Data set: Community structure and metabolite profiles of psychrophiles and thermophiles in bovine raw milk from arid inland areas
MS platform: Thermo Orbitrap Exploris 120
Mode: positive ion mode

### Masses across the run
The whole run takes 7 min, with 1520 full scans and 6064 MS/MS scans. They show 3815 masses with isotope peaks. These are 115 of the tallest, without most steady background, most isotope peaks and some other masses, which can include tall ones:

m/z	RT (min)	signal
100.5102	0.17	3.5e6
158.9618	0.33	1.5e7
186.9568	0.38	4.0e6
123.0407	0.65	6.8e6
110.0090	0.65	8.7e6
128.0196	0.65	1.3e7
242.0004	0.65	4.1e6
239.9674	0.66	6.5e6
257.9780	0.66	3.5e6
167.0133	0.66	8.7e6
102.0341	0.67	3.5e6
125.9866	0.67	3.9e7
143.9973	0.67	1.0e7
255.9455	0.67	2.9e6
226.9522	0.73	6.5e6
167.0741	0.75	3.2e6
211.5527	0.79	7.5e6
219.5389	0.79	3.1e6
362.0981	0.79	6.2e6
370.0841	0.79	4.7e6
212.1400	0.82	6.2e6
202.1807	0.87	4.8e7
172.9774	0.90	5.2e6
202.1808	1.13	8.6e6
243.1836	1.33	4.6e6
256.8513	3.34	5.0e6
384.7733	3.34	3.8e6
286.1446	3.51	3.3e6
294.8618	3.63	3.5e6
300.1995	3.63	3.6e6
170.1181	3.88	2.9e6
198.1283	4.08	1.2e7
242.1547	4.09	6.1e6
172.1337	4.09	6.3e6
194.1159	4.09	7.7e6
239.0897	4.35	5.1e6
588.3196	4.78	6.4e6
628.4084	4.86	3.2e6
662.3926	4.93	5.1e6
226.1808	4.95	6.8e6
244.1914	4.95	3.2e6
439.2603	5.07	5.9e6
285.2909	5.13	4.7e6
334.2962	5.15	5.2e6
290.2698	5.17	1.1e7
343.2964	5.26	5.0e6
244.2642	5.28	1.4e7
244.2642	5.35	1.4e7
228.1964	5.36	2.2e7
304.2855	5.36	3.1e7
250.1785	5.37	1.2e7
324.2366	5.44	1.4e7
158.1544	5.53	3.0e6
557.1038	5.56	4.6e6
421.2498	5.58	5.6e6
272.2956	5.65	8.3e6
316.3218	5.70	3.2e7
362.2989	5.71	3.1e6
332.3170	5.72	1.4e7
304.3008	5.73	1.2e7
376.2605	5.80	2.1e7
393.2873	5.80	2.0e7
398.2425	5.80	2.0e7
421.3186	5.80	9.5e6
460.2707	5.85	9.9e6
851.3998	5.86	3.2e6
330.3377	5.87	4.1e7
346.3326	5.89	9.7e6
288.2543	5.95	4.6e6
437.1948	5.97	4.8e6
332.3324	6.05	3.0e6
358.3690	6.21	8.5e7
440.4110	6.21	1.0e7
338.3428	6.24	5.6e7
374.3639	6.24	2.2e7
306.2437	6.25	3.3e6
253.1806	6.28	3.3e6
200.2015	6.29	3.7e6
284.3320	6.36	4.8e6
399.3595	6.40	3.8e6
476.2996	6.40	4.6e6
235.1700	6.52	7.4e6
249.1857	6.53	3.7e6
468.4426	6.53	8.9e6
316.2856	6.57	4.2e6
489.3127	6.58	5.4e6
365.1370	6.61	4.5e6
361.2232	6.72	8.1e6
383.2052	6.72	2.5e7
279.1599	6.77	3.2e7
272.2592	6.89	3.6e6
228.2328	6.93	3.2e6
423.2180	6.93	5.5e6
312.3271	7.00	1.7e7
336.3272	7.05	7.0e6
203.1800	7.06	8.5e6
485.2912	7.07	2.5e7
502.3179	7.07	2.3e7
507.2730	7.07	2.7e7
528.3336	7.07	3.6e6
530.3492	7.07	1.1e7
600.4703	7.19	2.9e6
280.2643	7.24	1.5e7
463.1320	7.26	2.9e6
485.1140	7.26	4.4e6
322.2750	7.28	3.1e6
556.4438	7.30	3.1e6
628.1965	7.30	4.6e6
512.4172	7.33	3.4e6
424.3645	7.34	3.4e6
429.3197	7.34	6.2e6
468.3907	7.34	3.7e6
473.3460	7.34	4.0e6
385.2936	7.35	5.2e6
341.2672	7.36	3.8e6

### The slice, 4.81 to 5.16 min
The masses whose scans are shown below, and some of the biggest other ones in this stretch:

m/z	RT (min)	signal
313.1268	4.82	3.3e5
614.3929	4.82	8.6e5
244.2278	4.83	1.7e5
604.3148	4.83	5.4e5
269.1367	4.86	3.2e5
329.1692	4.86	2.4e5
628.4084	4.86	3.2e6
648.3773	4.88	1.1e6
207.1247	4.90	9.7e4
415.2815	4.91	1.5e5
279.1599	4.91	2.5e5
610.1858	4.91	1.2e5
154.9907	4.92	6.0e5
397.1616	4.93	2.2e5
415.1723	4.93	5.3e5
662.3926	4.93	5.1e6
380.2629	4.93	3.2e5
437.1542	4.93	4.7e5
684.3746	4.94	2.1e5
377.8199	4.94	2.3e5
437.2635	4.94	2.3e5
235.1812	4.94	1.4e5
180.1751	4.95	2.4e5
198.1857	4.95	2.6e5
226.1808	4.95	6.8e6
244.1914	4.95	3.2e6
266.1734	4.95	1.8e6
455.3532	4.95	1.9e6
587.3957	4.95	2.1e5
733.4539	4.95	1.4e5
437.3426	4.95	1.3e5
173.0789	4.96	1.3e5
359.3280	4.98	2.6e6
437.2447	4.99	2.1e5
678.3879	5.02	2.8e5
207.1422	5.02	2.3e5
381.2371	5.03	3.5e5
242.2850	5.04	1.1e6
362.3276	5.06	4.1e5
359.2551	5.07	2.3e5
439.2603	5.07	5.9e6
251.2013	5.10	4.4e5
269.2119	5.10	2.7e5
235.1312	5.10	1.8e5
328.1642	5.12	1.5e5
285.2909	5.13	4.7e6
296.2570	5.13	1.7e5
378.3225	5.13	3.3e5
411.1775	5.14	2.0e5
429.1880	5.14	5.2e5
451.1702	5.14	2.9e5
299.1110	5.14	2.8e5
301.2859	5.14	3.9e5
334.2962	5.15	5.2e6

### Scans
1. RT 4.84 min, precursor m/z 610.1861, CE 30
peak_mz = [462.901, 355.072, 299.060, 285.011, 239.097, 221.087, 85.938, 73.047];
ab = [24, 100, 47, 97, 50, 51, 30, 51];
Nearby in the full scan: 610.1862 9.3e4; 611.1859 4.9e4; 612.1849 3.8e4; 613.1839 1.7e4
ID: Likely siloxane background ion.

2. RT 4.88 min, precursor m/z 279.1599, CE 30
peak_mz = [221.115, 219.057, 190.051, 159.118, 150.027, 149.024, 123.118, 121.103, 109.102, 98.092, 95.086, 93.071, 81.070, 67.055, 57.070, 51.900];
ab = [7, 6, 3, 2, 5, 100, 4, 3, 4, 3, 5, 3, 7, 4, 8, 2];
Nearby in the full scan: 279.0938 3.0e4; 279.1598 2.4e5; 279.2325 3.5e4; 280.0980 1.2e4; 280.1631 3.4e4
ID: [M+H]+ of C16H22O4; a weak lead is Dibutyl phthalate, CCCCOC(=O)c1ccccc1C(=O)OCCCC or something close to it. Likely class: Benzene and substituted derivatives.
Assigned peaks:
- 149.024 C8H5O3+ loss of C8H18O
- 123.118 C9H15+ loss of C7H8O4
- 109.102 C8H13+ loss of C8H10O4
- 95.086 C7H11+ loss of C9H12O4
- 81.070 C6H9+ loss of C10H14O4
- 57.070 C4H9+

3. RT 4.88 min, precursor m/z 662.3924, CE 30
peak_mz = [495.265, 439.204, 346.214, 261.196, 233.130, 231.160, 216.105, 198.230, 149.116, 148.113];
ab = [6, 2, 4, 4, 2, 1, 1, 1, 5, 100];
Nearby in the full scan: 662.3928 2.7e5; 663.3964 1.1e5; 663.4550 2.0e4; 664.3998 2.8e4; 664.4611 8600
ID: Ion C37H52N5O6+, likely [M+H]+ of C37H51N5O6; structure open. Likely class: Carboxylic acids and derivatives.
Assigned peaks:
- 346.214 C19H28N3O3+
- 261.196 C16H25N2O+
- 148.113 C10H14N+
Chance of each structure for C37H51N5O6 [M+H]+:
- 0.13 Mucronine D, CCC(C)C1NC(=O)C2C(CCN2C(=O)C(CC(C)C)NC(=O)C(Cc2ccccc2)N(C)C)Oc2ccc(OC)c(c2)C=CNC1=O
- 0.06 CCC(C)C1NC(=O)C2C(CCN2C(=O)C(NC(=O)C(Cc2ccccc2)N(C)C)C(C)CC)Oc2ccc(OC)c(c2)C=CNC1=O
- 0.04 CCC(C)C1NC(=O)C2C(CCN2C(=O)C(CC(C)C)NC(=O)C(Cc2ccccc2)N(C)C)Oc2ccc(c(OC)c2)C=CNC1=O
- 0.77 not listed

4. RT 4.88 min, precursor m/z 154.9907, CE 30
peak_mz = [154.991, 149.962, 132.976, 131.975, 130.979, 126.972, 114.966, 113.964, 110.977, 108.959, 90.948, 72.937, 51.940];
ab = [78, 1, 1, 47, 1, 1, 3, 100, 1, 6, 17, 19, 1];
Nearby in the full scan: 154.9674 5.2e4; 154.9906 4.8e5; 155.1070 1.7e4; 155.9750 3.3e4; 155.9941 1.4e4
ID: Likely inorganic or metal-containing ion.

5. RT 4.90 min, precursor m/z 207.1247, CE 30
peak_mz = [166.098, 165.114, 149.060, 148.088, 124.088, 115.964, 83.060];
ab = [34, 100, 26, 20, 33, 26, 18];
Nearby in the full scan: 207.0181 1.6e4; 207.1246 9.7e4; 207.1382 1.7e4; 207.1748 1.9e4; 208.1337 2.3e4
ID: Ion formula C10H15N4O+; adduct and structure open.
Assigned peaks:
- 166.098 C8H12N3O+ loss of C2H3N
- 165.114 C8H13N4+ loss of C2H2O
- 148.088 C8H10N3+ loss of C2H5NO
- 124.088 C6H10N3+ loss of C4H5NO
- 83.060 C4H7N2+ loss of C6H8N2O

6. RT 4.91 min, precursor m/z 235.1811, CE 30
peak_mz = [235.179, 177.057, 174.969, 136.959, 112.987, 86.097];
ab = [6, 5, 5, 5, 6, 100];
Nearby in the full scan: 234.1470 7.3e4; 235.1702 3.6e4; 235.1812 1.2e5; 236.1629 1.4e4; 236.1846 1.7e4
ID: Ion C14H23N2O+, likely [M+H]+ of C14H22N2O; structure open.
Assigned peaks:
- 235.179 precursor
- 86.097 C5H12N+ loss of C9H11NO

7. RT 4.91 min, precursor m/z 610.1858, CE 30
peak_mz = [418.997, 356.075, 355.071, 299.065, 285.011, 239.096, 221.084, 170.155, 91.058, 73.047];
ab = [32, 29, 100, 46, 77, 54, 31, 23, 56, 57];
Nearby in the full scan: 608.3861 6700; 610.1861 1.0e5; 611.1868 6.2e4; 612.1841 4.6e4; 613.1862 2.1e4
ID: Likely siloxane background ion.

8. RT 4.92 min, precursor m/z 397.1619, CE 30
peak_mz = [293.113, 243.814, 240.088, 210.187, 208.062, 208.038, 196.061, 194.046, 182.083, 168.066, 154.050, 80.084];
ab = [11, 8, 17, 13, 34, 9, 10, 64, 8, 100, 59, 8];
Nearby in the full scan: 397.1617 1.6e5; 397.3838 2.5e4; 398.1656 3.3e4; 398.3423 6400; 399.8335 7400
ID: Ion formula C18H25N2O8+; adduct and structure open.
Assigned peaks:
- 293.113 C14H17N2O5+ loss of C4H8O3
- 240.088 C11H14NO5+ loss of C7H11NO3
- 208.062 C10H10NO4+ loss of C8H15NO4
- 196.061 C9H10NO4+
- 194.046 C9H8NO4+
- 168.066 C8H10NO3+
- 154.050 C7H8NO3+

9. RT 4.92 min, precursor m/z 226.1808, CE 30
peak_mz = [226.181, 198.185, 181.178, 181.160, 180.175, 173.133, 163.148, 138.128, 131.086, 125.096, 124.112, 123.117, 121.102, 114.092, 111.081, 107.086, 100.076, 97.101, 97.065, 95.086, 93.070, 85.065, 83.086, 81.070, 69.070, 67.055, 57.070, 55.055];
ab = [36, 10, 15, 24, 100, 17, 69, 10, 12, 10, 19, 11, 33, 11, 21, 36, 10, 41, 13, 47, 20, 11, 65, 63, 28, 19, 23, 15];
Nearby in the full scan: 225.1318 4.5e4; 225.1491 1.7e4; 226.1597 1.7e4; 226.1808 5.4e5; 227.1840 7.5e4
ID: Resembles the [M+H-H2O]+ spectrum of FA 13:1;O2 (m/z 227.1642); the precursor differs by +HN -O. That gives C13H24NO2+. Most simply O replaced by NH (such as acid to amide), position undetermined. The scaffold is a hypothesis.
Assigned peaks:
- 226.181 precursor
- 181.160 C12H21O+ loss of CH3NO
- 180.175 C12H22N+ loss of CH2O2
- 163.148 C12H19+ loss of CH5NO2
- 138.128 C9H16N+ loss of C4H8O2
- 125.096 C8H13O+ loss of C5H11NO
- 124.112 C8H14N+ loss of C5H10O2
- 123.117 C9H15+ loss of C4H9NO2
- 121.102 C9H13+ loss of C4H11NO2
- 114.092 C6H12NO+ loss of C7H12O
- 111.081 C7H11O+ loss of C6H13NO
- 107.086 C8H11+ loss of C5H13NO2
- 100.076 C5H10NO+ loss of C8H14O
- 97.101 C7H13+ loss of C6H11NO2
- 97.065 C6H9O+ loss of C7H15NO
- 95.086 C7H11+ loss of C6H13NO2
- 93.070 C7H9+ loss of C6H15NO2
- 85.065 C5H9O+ loss of C8H15NO
- 83.086 C6H11+ loss of C7H13NO2
- 81.070 C6H9+ loss of C7H15NO2
- 69.070 C5H9+ loss of C8H15NO2
- 67.055 C5H7+ loss of C8H17NO2
- 57.070 C4H9+ loss of C9H15NO2
- 55.055 C4H7+ loss of C9H17NO2

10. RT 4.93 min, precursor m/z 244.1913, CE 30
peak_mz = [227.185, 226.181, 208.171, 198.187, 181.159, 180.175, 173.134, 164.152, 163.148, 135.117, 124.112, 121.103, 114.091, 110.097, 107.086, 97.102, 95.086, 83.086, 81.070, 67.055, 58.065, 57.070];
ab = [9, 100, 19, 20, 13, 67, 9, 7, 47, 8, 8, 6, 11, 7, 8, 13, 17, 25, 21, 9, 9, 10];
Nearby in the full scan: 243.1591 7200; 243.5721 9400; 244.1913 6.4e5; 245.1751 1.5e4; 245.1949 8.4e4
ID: Ion C13H26NO3+, likely [M+H]+ of C13H25NO3; structure open. Likely class: Fatty Acyls.
Assigned peaks:
- 226.181 C13H24NO2+ loss of H2O
- 208.171 C13H22NO+ loss of 2 H2O
- 198.187 C12H24NO+ loss of CH2O2
- 181.159 C12H21O+ loss of CH5NO2
- 180.175 C12H22N+ loss of CH2O2 + H2O
- 173.134 C13H17+
- 163.148 C12H19+
- 135.117 C10H15+
- 124.112 C8H14N+ loss of C5H12O3
- 114.091 C6H12NO+ loss of C7H14O2
- 110.097 C7H12N+ loss of C6H14O3
- 107.086 C8H11+
- 97.102 C7H13+ loss of C6H13NO3
- 95.086 C7H11+ loss of C6H15NO3
- 83.086 C6H11+ loss of C7H15NO3
- 81.070 C6H9+ loss of C7H17NO3
- 67.055 C5H7+ loss of C8H19NO3
- 58.065 C3H8N+ loss of C10H18O3
- 57.070 C4H9+ loss of C9H17NO3
Chance of each structure for C13H25NO3 [M+H]+:
- 0.21 13-amino-13-oxotridecanoic acid, NC(=O)CCCCCCCCCCCC(=O)O (in silico)
- 0.79 not listed

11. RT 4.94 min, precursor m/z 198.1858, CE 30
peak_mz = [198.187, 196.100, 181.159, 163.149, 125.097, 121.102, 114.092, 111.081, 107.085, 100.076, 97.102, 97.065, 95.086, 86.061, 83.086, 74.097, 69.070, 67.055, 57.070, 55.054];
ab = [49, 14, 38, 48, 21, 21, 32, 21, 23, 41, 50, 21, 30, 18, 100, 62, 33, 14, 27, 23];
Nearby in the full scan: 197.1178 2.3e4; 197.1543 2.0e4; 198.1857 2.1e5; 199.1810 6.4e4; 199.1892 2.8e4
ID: Appears at about the same time as scan 10, which has this ion among its fragments, so it may be a piece broken off in the ion source. From this scan alone: Ion formula C12H24NO+; adduct and structure open.
Assigned peaks:
- 198.187 precursor
- 181.159 C12H21O+ loss of NH3
- 163.149 C12H19+ loss of H2O + NH3
- 125.097 C8H13O+ loss of C4H11N
- 121.102 C9H13+
- 114.092 C6H12NO+ loss of C6H12
- 111.081 C7H11O+ loss of C5H13N
- 107.085 C8H11+
- 100.076 C5H10NO+ loss of C7H14
- 97.102 C7H13+ loss of C5H11NO
- 97.065 C6H9O+ loss of C6H15N
- 95.086 C7H11+ loss of C5H13NO
- 86.061 C4H8NO+ loss of C8H16
- 83.086 C6H11+ loss of C6H13NO
- 74.097 C4H12N+ loss of C8H12O
- 69.070 C5H9+ loss of C7H15NO
- 67.055 C5H7+ loss of C7H17NO
- 57.070 C4H9+ loss of C8H15NO
- 55.054 C4H7+ loss of C8H17NO

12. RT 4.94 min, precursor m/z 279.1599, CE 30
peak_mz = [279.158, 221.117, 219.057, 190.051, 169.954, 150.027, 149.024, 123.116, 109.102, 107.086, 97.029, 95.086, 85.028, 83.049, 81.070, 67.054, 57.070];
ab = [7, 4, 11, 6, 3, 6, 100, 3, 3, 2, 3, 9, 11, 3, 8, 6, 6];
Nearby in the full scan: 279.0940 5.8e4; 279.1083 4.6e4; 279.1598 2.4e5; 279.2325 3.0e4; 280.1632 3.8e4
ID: Level 3: C16H22O4 | [M+H]+ | Dibutyl phthalate or isomer | CCCCOC(=O)c1ccccc1C(=O)OCCCC Ambiguous: Diisobutyl phthalate (CC(C)COC(=O)c1ccccc1C(=O)OCC(C)C) fits too.
Assigned peaks:
- 279.158 precursor
- 149.024 C8H5O3+ loss of C8H18O
- 123.116 C9H15+ loss of C7H8O4
- 109.102 C8H13+ loss of C8H10O4
- 95.086 C7H11+ loss of C9H12O4
- 81.070 C6H9+ loss of C10H14O4
- 67.054 C5H7+
- 57.070 C4H9+

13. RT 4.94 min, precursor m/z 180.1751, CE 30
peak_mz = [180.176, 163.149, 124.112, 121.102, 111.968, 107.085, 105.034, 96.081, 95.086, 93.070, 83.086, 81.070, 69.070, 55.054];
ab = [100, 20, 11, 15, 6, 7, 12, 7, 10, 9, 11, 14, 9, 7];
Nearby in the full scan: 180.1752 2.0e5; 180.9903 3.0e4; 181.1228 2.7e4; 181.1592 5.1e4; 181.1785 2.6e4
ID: Comes out with scan 10, which has this ion among its fragments, so it may be a piece broken off in the ion source. Without that clue: Ion formula C12H22N+; adduct and structure open. May be an in-source fragment.
Assigned peaks:
- 180.176 precursor
- 163.149 C12H19+ loss of NH3
- 124.112 C8H14N+ loss of C4H8
- 121.102 C9H13+ loss of C3H9N
- 107.085 C8H11+ loss of C4H11N
- 96.081 C6H10N+ loss of C6H12
- 95.086 C7H11+ loss of C5H11N
- 93.070 C7H9+ loss of C5H13N
- 83.086 C6H11+ loss of C6H11N
- 81.070 C6H9+ loss of C6H13N
- 69.070 C5H9+ loss of C7H13N
- 55.054 C4H7+ loss of C8H15N

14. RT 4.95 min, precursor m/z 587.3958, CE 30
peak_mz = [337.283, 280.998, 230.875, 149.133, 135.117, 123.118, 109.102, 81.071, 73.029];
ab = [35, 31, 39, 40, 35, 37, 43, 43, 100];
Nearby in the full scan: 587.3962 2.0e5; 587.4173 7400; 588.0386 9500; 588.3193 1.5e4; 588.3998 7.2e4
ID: Ion formula probably C35H55O7+.
Assigned peaks:
- 149.133 C11H17+
- 135.117 C10H15+
- 123.118 C9H15+
- 109.102 C8H13+
- 81.071 C6H9+
- 73.029 C3H5O2+

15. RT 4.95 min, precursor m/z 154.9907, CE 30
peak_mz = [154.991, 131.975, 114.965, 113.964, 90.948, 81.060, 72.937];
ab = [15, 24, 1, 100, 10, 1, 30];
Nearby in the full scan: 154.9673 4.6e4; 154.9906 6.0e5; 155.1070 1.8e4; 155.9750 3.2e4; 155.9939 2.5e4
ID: Likely inorganic or metal-containing ion.

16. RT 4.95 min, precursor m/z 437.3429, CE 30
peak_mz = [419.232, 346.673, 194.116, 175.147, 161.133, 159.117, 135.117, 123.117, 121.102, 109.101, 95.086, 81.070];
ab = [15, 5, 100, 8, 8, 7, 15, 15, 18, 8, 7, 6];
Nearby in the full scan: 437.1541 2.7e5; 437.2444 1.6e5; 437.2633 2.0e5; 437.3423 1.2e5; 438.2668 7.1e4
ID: Ion formula C30H45O2+; adduct and structure open. Another ion of the same compound would help confirm this. The spectrum may be mixed.

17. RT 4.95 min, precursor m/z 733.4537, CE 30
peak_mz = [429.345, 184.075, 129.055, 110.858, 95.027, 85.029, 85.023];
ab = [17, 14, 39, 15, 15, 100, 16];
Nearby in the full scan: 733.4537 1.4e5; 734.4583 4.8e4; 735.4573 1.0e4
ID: Fragments with one fitting formula: 129.055 C6H9O3+, 85.029 C4H5O2+.

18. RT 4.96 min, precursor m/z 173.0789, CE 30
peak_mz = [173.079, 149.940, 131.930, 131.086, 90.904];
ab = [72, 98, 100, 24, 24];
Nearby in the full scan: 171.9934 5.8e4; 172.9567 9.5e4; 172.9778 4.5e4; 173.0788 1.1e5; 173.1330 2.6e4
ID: Likely inorganic or metal-containing ion. This scan alone may not settle the call. The spectrum may be mixed.

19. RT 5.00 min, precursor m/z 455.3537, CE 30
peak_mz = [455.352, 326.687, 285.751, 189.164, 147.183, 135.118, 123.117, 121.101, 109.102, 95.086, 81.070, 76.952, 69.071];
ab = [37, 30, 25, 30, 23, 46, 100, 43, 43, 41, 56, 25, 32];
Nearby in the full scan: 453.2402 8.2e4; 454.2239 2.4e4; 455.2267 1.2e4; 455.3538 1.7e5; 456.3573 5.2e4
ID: Ion formula C30H47O3+; adduct and structure open. Likely class: Prenol lipids.
Assigned peaks:
- 455.352 precursor
- 189.164 C14H21+
- 135.118 C10H15+
- 123.117 C9H15+
- 121.101 C9H13+
- 109.102 C8H13+
- 95.086 C7H11+
- 81.070 C6H9+
- 69.071 C5H9+

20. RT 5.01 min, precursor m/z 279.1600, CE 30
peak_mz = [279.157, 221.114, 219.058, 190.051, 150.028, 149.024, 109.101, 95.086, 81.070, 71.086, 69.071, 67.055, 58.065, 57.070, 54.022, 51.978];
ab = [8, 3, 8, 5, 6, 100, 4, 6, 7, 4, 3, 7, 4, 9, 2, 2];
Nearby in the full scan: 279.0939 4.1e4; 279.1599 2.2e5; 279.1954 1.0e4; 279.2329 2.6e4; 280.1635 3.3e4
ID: C16H22O4, [M+H]+: Dibutyl phthalate or an isomer (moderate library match). CCCCOC(=O)c1ccccc1C(=O)OCCCC The isomer Diisobutyl phthalate (CC(C)COC(=O)c1ccccc1C(=O)OCC(C)C) fits about as well.
Assigned peaks:
- 279.157 precursor
- 149.024 C8H5O3+ loss of C8H18O
- 109.101 C8H13+ loss of C8H10O4
- 95.086 C7H11+ loss of C9H12O4
- 81.070 C6H9+ loss of C10H14O4
- 69.071 C5H9+
- 67.055 C5H7+
- 57.070 C4H9+

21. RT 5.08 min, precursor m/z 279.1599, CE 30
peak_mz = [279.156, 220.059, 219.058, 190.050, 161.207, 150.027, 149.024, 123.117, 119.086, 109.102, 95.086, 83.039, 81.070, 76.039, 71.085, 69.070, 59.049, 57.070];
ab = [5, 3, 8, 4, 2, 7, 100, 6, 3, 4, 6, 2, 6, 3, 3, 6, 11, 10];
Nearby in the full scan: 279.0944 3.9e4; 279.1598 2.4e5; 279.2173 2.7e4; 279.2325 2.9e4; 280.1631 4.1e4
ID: Tentative: Dibutyl phthalate (C16H22O4, [M+H]+), CCCCOC(=O)c1ccccc1C(=O)OCCCC, or a close isomer. The spectrum does not separate it from Diisobutyl phthalate (CC(C)COC(=O)c1ccccc1C(=O)OCC(C)C). Compound class: Benzenoids > Benzene and substituted derivatives.
Assigned peaks:
- 149.024 C8H5O3+ loss of C8H18O
- 123.117 C9H15+ loss of C7H8O4
- 119.086 C9H11+ loss of C7H12O4
- 109.102 C8H13+ loss of C8H10O4
- 95.086 C7H11+ loss of C9H12O4
- 81.070 C6H9+ loss of C10H14O4
- 69.070 C5H9+
- 57.070 C4H9+

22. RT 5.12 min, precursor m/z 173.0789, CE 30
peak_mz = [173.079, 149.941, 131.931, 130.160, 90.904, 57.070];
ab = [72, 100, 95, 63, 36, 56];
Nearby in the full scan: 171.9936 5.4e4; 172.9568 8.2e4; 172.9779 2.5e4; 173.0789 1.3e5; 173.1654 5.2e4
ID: Likely inorganic or metal-containing ion. This scan alone may not settle the call. The spectrum may be mixed.

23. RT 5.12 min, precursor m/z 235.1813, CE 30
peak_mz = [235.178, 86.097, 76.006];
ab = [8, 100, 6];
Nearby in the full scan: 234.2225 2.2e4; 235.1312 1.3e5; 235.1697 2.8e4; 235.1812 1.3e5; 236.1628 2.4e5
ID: Ion C14H23N2O+, likely [M+H]+ of C14H22N2O; structure open. This scan alone may not settle the call. The spectrum may be mixed.
Assigned peaks:
- 86.097 C5H12N+ loss of C9H11NO

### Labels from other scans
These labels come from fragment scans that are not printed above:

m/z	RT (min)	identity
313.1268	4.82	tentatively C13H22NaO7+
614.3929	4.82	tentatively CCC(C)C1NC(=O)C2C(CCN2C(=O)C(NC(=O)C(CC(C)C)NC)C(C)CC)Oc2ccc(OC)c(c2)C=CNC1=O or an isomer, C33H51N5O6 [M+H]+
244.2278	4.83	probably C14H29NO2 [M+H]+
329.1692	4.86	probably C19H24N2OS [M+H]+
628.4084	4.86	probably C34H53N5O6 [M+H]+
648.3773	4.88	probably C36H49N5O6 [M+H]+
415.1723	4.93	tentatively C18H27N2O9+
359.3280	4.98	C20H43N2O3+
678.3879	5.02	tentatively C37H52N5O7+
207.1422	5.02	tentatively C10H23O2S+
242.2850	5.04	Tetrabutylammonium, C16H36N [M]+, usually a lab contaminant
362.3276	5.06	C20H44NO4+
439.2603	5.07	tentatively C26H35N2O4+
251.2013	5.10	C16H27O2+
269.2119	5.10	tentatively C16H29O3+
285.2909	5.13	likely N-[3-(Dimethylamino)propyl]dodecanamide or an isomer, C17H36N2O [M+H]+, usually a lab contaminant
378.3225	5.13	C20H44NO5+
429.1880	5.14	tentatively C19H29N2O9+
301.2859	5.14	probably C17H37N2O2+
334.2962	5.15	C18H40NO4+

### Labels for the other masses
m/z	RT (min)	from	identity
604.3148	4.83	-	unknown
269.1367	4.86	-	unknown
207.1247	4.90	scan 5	C10H15N4O+
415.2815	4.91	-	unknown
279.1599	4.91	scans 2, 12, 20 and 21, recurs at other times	tentatively Dibutyl phthalate or an isomer, C16H22O4 [M+H]+, usually a lab contaminant (perhaps background, or a peak's tail)
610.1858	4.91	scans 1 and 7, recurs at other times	probably a siloxane background ion (perhaps background, or a peak's tail)
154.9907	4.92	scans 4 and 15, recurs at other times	probably an inorganic or metal-containing ion (perhaps background, or a peak's tail)
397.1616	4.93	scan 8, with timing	probably [M+H-H2O]+ of the molecule that gives 415.1723 (tentatively C18H26N2O9)
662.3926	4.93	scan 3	probably C37H51N5O6 [M+H]+
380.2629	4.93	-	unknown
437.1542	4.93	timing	probably [M+Na]+ of the molecule that gives 415.1723 (tentatively C18H26N2O9)
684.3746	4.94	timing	probably [M+Na]+ of the molecule that gives 662.3926 (C37H51N5O6)
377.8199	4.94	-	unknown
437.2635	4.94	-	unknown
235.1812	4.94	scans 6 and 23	probably C14H22N2O [M+H]+
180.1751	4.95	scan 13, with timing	C12H22N+, probably an in-source fragment of the molecule that gives 244.1914 (C13H25NO3)
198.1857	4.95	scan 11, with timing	C12H24NO+, probably an in-source fragment of the molecule that gives 244.1914 (C13H25NO3)
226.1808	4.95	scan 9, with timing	probably [M+H-H2O]+ of the molecule that gives 244.1914 (C13H25NO3)
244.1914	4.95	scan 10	probably C13H25NO3 [M+H]+
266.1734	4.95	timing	probably [M+Na]+ of the molecule that gives 244.1914 (C13H25NO3)
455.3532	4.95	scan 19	C30H47O3+
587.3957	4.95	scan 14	tentatively C35H55O7+
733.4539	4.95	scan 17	unknown
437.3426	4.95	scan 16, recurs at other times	probably C30H45O2+ (the spectrum may be mixed) (perhaps background, or a peak's tail)
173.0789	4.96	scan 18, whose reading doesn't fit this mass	unknown
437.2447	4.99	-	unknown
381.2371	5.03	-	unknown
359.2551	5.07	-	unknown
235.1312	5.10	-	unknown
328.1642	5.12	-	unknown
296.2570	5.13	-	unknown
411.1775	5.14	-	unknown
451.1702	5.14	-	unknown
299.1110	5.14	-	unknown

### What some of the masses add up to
- At 4.93 min, 2 masses probably come from one molecule, C37H51N5O6: 662.3926 [M+H]+ and 684.3746 [M+Na]+.
- At 4.93 min, 3 masses probably come from one molecule, C18H26N2O9: 415.1723 [M+H]+, 437.1542 [M+Na]+ and 397.1616 [M+H-H2O]+.
- At 4.95 min, 5 masses probably come from one molecule, C13H25NO3: 244.1914 [M+H]+, 266.1734 [M+Na]+, 226.1808 [M+H-H2O]+, 180.1751 fragment and 198.1857 fragment.